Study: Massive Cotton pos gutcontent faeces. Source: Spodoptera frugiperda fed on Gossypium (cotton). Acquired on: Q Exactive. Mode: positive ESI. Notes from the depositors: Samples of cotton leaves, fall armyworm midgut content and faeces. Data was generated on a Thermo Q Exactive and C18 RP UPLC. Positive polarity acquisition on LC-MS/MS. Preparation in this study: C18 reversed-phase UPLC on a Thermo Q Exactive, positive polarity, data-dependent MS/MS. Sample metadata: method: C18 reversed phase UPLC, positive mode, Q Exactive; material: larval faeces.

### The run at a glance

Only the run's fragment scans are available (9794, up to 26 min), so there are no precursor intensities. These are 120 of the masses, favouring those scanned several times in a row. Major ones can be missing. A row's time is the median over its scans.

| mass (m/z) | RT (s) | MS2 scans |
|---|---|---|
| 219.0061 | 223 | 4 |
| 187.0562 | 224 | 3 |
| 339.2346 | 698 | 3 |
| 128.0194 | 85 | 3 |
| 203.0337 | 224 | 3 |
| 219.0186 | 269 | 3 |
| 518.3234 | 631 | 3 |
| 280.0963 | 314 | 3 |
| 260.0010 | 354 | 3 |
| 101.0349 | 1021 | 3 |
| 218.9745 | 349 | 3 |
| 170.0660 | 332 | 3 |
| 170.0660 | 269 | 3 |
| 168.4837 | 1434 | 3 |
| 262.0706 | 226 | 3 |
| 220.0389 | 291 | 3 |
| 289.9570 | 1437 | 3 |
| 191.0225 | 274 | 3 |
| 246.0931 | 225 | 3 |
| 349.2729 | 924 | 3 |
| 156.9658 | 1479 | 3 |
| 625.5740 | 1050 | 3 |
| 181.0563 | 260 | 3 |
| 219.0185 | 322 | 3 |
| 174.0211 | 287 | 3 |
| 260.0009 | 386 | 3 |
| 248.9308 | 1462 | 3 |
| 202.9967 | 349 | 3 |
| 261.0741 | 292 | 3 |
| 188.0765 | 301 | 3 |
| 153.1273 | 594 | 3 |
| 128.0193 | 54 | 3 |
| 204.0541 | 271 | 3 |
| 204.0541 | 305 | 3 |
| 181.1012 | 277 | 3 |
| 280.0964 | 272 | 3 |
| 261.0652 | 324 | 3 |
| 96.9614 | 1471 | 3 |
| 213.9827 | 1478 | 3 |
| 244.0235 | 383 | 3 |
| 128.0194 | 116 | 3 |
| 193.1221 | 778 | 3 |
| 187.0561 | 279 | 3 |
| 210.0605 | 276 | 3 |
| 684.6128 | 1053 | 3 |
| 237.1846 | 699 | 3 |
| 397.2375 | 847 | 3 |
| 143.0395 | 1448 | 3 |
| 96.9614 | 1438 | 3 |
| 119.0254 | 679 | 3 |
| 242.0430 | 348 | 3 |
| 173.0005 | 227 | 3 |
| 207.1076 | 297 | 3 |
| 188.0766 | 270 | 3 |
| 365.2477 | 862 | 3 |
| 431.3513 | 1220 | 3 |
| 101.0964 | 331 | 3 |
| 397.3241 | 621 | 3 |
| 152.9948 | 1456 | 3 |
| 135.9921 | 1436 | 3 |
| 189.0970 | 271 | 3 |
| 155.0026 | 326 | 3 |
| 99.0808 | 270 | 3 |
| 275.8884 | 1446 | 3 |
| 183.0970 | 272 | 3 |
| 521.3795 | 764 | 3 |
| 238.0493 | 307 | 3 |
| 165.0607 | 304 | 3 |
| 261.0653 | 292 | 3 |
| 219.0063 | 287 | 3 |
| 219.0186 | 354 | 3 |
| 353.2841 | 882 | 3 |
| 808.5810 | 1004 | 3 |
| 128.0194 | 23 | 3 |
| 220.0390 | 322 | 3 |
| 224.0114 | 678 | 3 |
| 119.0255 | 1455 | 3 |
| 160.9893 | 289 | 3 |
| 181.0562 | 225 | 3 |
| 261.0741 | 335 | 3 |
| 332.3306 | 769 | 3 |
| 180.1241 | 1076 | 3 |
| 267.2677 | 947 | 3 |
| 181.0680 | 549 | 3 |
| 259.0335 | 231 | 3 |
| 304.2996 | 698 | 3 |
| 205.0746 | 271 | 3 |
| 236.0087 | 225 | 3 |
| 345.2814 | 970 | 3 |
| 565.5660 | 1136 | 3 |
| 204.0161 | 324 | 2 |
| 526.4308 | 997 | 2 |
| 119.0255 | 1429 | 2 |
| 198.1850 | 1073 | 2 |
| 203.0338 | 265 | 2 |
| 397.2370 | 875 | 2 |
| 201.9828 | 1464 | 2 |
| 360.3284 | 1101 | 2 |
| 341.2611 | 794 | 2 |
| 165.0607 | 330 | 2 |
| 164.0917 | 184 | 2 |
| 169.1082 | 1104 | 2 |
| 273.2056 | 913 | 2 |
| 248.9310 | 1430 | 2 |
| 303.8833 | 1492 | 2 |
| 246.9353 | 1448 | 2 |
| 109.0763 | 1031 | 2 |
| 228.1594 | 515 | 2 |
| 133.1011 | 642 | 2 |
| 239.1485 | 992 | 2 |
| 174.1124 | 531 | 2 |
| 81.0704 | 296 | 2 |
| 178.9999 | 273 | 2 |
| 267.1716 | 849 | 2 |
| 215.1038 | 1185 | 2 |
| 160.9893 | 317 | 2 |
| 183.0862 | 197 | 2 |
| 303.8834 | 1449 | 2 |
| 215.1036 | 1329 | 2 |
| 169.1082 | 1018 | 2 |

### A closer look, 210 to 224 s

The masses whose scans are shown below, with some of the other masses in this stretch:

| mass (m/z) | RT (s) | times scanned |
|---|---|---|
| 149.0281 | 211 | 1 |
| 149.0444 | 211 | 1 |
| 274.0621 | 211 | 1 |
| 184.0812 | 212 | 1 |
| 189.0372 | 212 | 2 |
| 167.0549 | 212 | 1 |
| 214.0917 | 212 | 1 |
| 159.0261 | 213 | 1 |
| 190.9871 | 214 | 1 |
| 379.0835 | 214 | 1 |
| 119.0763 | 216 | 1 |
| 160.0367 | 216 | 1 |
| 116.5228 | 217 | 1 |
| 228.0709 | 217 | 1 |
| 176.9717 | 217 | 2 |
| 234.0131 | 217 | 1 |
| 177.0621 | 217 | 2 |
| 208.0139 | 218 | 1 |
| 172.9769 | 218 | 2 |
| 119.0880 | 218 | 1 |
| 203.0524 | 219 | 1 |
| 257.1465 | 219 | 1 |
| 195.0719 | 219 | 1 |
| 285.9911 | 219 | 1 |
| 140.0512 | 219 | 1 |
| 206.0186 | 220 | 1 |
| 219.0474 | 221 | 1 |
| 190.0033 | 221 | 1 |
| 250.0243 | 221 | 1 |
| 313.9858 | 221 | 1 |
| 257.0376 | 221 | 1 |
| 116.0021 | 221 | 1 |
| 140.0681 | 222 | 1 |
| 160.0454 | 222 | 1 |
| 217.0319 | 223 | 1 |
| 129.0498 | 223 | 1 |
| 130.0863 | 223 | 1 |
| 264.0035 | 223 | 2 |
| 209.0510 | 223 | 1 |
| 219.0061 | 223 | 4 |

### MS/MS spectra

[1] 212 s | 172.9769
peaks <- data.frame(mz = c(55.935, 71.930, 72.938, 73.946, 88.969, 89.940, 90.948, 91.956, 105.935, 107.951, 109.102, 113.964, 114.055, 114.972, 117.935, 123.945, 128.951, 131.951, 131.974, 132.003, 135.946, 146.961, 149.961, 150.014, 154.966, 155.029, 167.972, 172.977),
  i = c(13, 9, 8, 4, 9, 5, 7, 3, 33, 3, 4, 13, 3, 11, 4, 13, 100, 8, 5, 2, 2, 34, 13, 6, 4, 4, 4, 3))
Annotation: Reads as inorganic or metal-containing ion. Estimated probability 0.80.

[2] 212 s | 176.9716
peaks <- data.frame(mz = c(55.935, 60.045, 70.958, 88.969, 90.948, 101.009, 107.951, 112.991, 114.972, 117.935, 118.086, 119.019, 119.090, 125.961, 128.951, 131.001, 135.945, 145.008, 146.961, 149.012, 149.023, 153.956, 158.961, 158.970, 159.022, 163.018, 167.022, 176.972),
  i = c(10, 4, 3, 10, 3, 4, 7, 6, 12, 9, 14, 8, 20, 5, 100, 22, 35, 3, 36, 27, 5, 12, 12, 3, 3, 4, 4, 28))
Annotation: Reads as inorganic or metal-containing ion. Estimated probability 0.80.

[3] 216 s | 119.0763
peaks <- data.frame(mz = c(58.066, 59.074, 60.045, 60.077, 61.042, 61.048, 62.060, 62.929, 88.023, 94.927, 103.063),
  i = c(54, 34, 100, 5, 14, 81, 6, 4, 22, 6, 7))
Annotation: Fragments with one fitting formula: 58.066 C3H8N+.

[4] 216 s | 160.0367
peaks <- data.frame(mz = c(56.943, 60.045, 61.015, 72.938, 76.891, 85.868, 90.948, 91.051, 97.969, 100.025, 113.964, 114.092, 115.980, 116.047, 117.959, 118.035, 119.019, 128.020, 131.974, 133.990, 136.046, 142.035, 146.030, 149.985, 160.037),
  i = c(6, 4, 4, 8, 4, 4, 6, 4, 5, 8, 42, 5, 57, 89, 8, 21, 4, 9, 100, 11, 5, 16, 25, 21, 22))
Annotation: Ion formula C7H7NNaO2+; adduct and structure open. This ion alone may not settle the call. Much of the strong signal is not assigned to this ion.

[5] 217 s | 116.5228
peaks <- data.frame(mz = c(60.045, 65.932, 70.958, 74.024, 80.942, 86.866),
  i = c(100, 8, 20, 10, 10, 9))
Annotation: Unknown.

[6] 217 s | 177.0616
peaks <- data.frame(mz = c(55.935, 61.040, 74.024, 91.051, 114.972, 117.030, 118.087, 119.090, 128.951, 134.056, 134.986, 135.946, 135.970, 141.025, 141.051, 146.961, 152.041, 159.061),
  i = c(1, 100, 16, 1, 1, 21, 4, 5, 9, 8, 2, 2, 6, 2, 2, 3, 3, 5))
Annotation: [M+H]+ of C4H8N4O4; best candidate, uncertain: Allantoic acid, NC(=O)NC(NC(N)=O)C(=O)O. This scan alone may not settle the call. Estimated probability 0.61.
Candidates for C4H8N4O4 [M+H]+, with the chance of each:
- Allantoic acid, NC(=O)NC(NC(N)=O)C(=O)O: 61%
- other: 39%
Peak assignments:
- 134.056 = C3H8N3O3+ (loss of HNCO)
- 117.030 = C3H5N2O3+ (loss of CH4N2O)
- 74.024 = C2H4NO2+

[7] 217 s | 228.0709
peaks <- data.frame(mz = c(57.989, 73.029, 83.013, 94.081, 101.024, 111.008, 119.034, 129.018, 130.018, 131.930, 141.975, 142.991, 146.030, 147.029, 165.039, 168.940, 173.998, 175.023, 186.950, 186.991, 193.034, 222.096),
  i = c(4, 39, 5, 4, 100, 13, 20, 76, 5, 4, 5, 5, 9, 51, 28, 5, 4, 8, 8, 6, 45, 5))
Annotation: C6H14NO8+; most likely C6H10O8 as [M+NH4]+. No structure assigned. Estimated probability 0.96.
Candidates for C6H10O8 [M+NH4]+, with the chance of each:
- 5-formyloxy-2,3,4,5-tetrahydroxypentanoic acid, O=COC(O)C(O)C(O)C(O)C(=O)O: 39%
- Mucic acid, O=C(O)C(O)C(O)C(O)C(O)C(=O)O: 8%
- 3,4,5,5,6-pentahydroxyoxane-2-carboxylic acid, O=C(O)C1OC(O)C(O)(O)C(O)C1O: 6%
- 3,3,4,5,6-pentahydroxyoxane-2-carboxylic acid, O=C(O)C1OC(O)C(O)C(O)C1(O)O: 3%
- other: 44%
Peak assignments:
- 193.034 = C6H9O7+ (loss of H2O + NH3)
- 175.023 = C6H7O6+ (loss of 2 H2O + NH3)
- 165.039 = C5H9O6+ (loss of CH5NO2)
- 147.029 = C5H7O5+
- 129.018 = C5H5O4+
- 119.034 = C4H7O4+
- 111.008 = C5H3O3+
- 101.024 = C4H5O3+
- 83.013 = C4H3O2+
- 73.029 = C3H5O2+

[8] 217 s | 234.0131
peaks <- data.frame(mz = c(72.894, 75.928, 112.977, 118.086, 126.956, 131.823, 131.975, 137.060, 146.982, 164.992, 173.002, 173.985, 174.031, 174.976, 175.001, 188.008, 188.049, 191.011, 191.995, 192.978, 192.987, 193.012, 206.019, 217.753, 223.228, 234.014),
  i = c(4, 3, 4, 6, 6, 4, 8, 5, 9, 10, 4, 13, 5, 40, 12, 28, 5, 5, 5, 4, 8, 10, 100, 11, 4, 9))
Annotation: Neutral losses: CO to 206.019, CH2O2 to 188.008.

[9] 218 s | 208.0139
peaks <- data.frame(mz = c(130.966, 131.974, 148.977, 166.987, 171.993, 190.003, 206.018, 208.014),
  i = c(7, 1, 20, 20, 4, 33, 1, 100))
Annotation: Reads as inorganic or metal-containing ion. Estimated probability 0.80.

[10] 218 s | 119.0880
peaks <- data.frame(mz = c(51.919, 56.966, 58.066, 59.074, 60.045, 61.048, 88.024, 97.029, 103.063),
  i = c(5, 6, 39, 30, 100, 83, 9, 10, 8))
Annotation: Possibly a dimer of the ion at 60.045.

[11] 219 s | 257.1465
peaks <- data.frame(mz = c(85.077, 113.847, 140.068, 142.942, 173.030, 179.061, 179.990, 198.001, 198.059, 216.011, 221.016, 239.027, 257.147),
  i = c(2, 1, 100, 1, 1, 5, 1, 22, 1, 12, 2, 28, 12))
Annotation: Ion formula C10H22N2NaO4+; adduct and structure open. Estimated probability 0.96. Class: Carboxylic acids and derivatives.
Peak assignments:
- 257.147 = C10H22N2NaO4+ precursor
- 140.068 = C5H11NNaO2+

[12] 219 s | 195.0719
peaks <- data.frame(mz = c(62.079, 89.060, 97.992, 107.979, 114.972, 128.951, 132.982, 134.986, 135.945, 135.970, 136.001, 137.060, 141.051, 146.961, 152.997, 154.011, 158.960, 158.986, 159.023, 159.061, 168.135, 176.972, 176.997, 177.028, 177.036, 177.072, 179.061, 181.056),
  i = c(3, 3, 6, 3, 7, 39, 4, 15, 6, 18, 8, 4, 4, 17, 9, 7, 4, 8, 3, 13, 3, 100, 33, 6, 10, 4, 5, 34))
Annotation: Tentative composition C4H11N4O5+. This ion alone may not settle the call. Much of the strong signal is not assigned to this ion.

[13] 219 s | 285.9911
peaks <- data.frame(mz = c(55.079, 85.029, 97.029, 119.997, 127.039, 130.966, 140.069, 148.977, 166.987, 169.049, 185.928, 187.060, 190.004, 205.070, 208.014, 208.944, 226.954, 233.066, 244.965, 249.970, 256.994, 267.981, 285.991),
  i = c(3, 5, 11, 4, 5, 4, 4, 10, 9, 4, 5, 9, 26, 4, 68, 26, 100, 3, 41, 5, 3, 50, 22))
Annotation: Reads as inorganic or metal-containing ion. Estimated probability 0.80.

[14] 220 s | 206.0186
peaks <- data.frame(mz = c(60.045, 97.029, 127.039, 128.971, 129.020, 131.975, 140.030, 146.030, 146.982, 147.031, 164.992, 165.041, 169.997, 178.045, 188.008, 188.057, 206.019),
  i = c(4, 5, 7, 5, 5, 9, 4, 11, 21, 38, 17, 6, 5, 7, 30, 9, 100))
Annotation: Tentative composition C4H10NNaO5P+. Estimated probability 0.65.
Peak assignments:
- 206.019 = C4H10NNaO5P+ precursor
- 188.008 = C4H8NNaO4P+ (loss of H2O)
- 164.992 = C2H7NaO5P+ (loss of C2H3N)
- 146.982 = C2H5NaO4P+ (loss of C2H5NO)
- 128.971 = C2H3NaO3P+ (loss of C2H7NO2)
- 60.045 = C2H6NO+

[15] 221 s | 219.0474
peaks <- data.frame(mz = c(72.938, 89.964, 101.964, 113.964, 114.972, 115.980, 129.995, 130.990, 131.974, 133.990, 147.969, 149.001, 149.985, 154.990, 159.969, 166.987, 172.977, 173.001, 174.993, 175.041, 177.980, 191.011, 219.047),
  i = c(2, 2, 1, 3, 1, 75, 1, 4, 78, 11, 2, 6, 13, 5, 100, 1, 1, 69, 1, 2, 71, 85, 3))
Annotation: Tentative composition C6H12NaO7+. This ion alone may not settle the call. Much of the strong signal is not assigned to this ion.

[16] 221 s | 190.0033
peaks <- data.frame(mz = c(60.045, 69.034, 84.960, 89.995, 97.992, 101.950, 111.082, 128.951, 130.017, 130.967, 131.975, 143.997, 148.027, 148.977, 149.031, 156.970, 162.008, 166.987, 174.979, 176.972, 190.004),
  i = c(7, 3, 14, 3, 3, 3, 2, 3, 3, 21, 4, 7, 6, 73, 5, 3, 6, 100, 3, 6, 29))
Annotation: Reads as inorganic or metal-containing ion. Estimated probability 0.80.

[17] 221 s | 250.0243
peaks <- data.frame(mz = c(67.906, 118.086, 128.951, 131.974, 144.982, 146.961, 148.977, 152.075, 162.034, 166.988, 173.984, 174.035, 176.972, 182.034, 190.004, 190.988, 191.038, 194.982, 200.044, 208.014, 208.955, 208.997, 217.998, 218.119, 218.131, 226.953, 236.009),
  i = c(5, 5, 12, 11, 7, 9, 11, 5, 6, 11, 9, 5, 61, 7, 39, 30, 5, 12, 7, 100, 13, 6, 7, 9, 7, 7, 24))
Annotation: Reads as inorganic or metal-containing ion. Estimated probability 0.80.

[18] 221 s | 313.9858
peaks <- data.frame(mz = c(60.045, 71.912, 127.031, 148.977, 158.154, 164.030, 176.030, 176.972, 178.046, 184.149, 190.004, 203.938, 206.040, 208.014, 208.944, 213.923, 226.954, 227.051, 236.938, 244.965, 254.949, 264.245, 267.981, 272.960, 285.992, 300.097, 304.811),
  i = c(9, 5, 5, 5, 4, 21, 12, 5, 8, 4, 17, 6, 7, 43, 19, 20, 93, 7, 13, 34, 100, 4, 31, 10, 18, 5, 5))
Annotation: Reads as inorganic or metal-containing ion. Estimated probability 0.80.

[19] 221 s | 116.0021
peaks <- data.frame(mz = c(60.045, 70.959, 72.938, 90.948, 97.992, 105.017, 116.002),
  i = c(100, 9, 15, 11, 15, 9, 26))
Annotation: Neutral losses: H2O to 97.992.

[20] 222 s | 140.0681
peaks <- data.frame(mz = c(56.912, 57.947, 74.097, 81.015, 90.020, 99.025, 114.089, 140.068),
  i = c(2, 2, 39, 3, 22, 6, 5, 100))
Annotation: Reads as inorganic or metal-containing ion. This scan alone may not settle the call. Estimated probability 0.78.

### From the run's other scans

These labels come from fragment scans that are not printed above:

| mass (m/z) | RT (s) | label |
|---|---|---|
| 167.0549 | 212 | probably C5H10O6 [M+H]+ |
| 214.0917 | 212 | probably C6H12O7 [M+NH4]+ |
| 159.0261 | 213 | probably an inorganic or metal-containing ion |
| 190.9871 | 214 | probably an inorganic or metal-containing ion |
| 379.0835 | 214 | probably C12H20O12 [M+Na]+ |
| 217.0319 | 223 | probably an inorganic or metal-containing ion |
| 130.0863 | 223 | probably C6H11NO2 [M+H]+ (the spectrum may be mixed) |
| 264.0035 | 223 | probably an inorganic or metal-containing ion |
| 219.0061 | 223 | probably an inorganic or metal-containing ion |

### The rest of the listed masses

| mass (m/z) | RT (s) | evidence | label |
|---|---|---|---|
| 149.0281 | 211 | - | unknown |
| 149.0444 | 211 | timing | probably [M+H-H2O]+ of the molecule that gives 167.0549 (C5H10O6) |
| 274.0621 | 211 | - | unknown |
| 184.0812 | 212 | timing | probably [M+NH4]+ of the molecule that gives 167.0549 (C5H10O6) |
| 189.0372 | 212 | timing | probably [M+Na]+ of the molecule that gives 167.0549 (C5H10O6) |
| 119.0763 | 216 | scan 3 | unknown |
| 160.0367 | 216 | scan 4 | probably C7H7NNaO2+ (the spectrum may be mixed) |
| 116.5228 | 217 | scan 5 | unknown |
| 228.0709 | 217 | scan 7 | probably C6H10O8 [M+NH4]+ |
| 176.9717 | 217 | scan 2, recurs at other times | probably an inorganic or metal-containing ion (perhaps background, or a peak's tail) |
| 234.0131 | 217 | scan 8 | unknown |
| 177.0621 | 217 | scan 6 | tentatively Allantoic acid, C4H8N4O4 [M+H]+ |
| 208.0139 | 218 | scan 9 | probably an inorganic or metal-containing ion |
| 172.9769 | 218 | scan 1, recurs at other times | probably an inorganic or metal-containing ion (perhaps background, or a peak's tail) |
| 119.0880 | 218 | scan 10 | unknown |
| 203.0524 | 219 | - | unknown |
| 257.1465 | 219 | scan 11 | C10H22N2NaO4+ |
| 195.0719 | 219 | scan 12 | tentatively C4H11N4O5+ (the spectrum may be mixed) |
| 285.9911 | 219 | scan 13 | probably an inorganic or metal-containing ion |
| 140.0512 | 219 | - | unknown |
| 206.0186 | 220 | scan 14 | tentatively C4H10NNaO5P+ |
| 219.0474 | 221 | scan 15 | tentatively C6H12NaO7+ (the spectrum may be mixed) |
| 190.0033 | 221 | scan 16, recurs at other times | probably an inorganic or metal-containing ion (perhaps background, or a peak's tail) |
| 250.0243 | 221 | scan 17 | probably an inorganic or metal-containing ion |
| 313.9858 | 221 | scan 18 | probably an inorganic or metal-containing ion |
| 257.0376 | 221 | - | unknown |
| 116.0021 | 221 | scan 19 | unknown |
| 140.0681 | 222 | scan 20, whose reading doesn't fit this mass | unknown |
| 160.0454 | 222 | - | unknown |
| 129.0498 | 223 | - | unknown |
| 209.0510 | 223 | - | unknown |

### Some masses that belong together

- At 212 s, 4 masses probably come from one molecule, C5H10O6: 167.0549 [M+H]+, 189.0372 [M+Na]+, 184.0812 [M+NH4]+ and 149.0444 [M+H-H2O]+.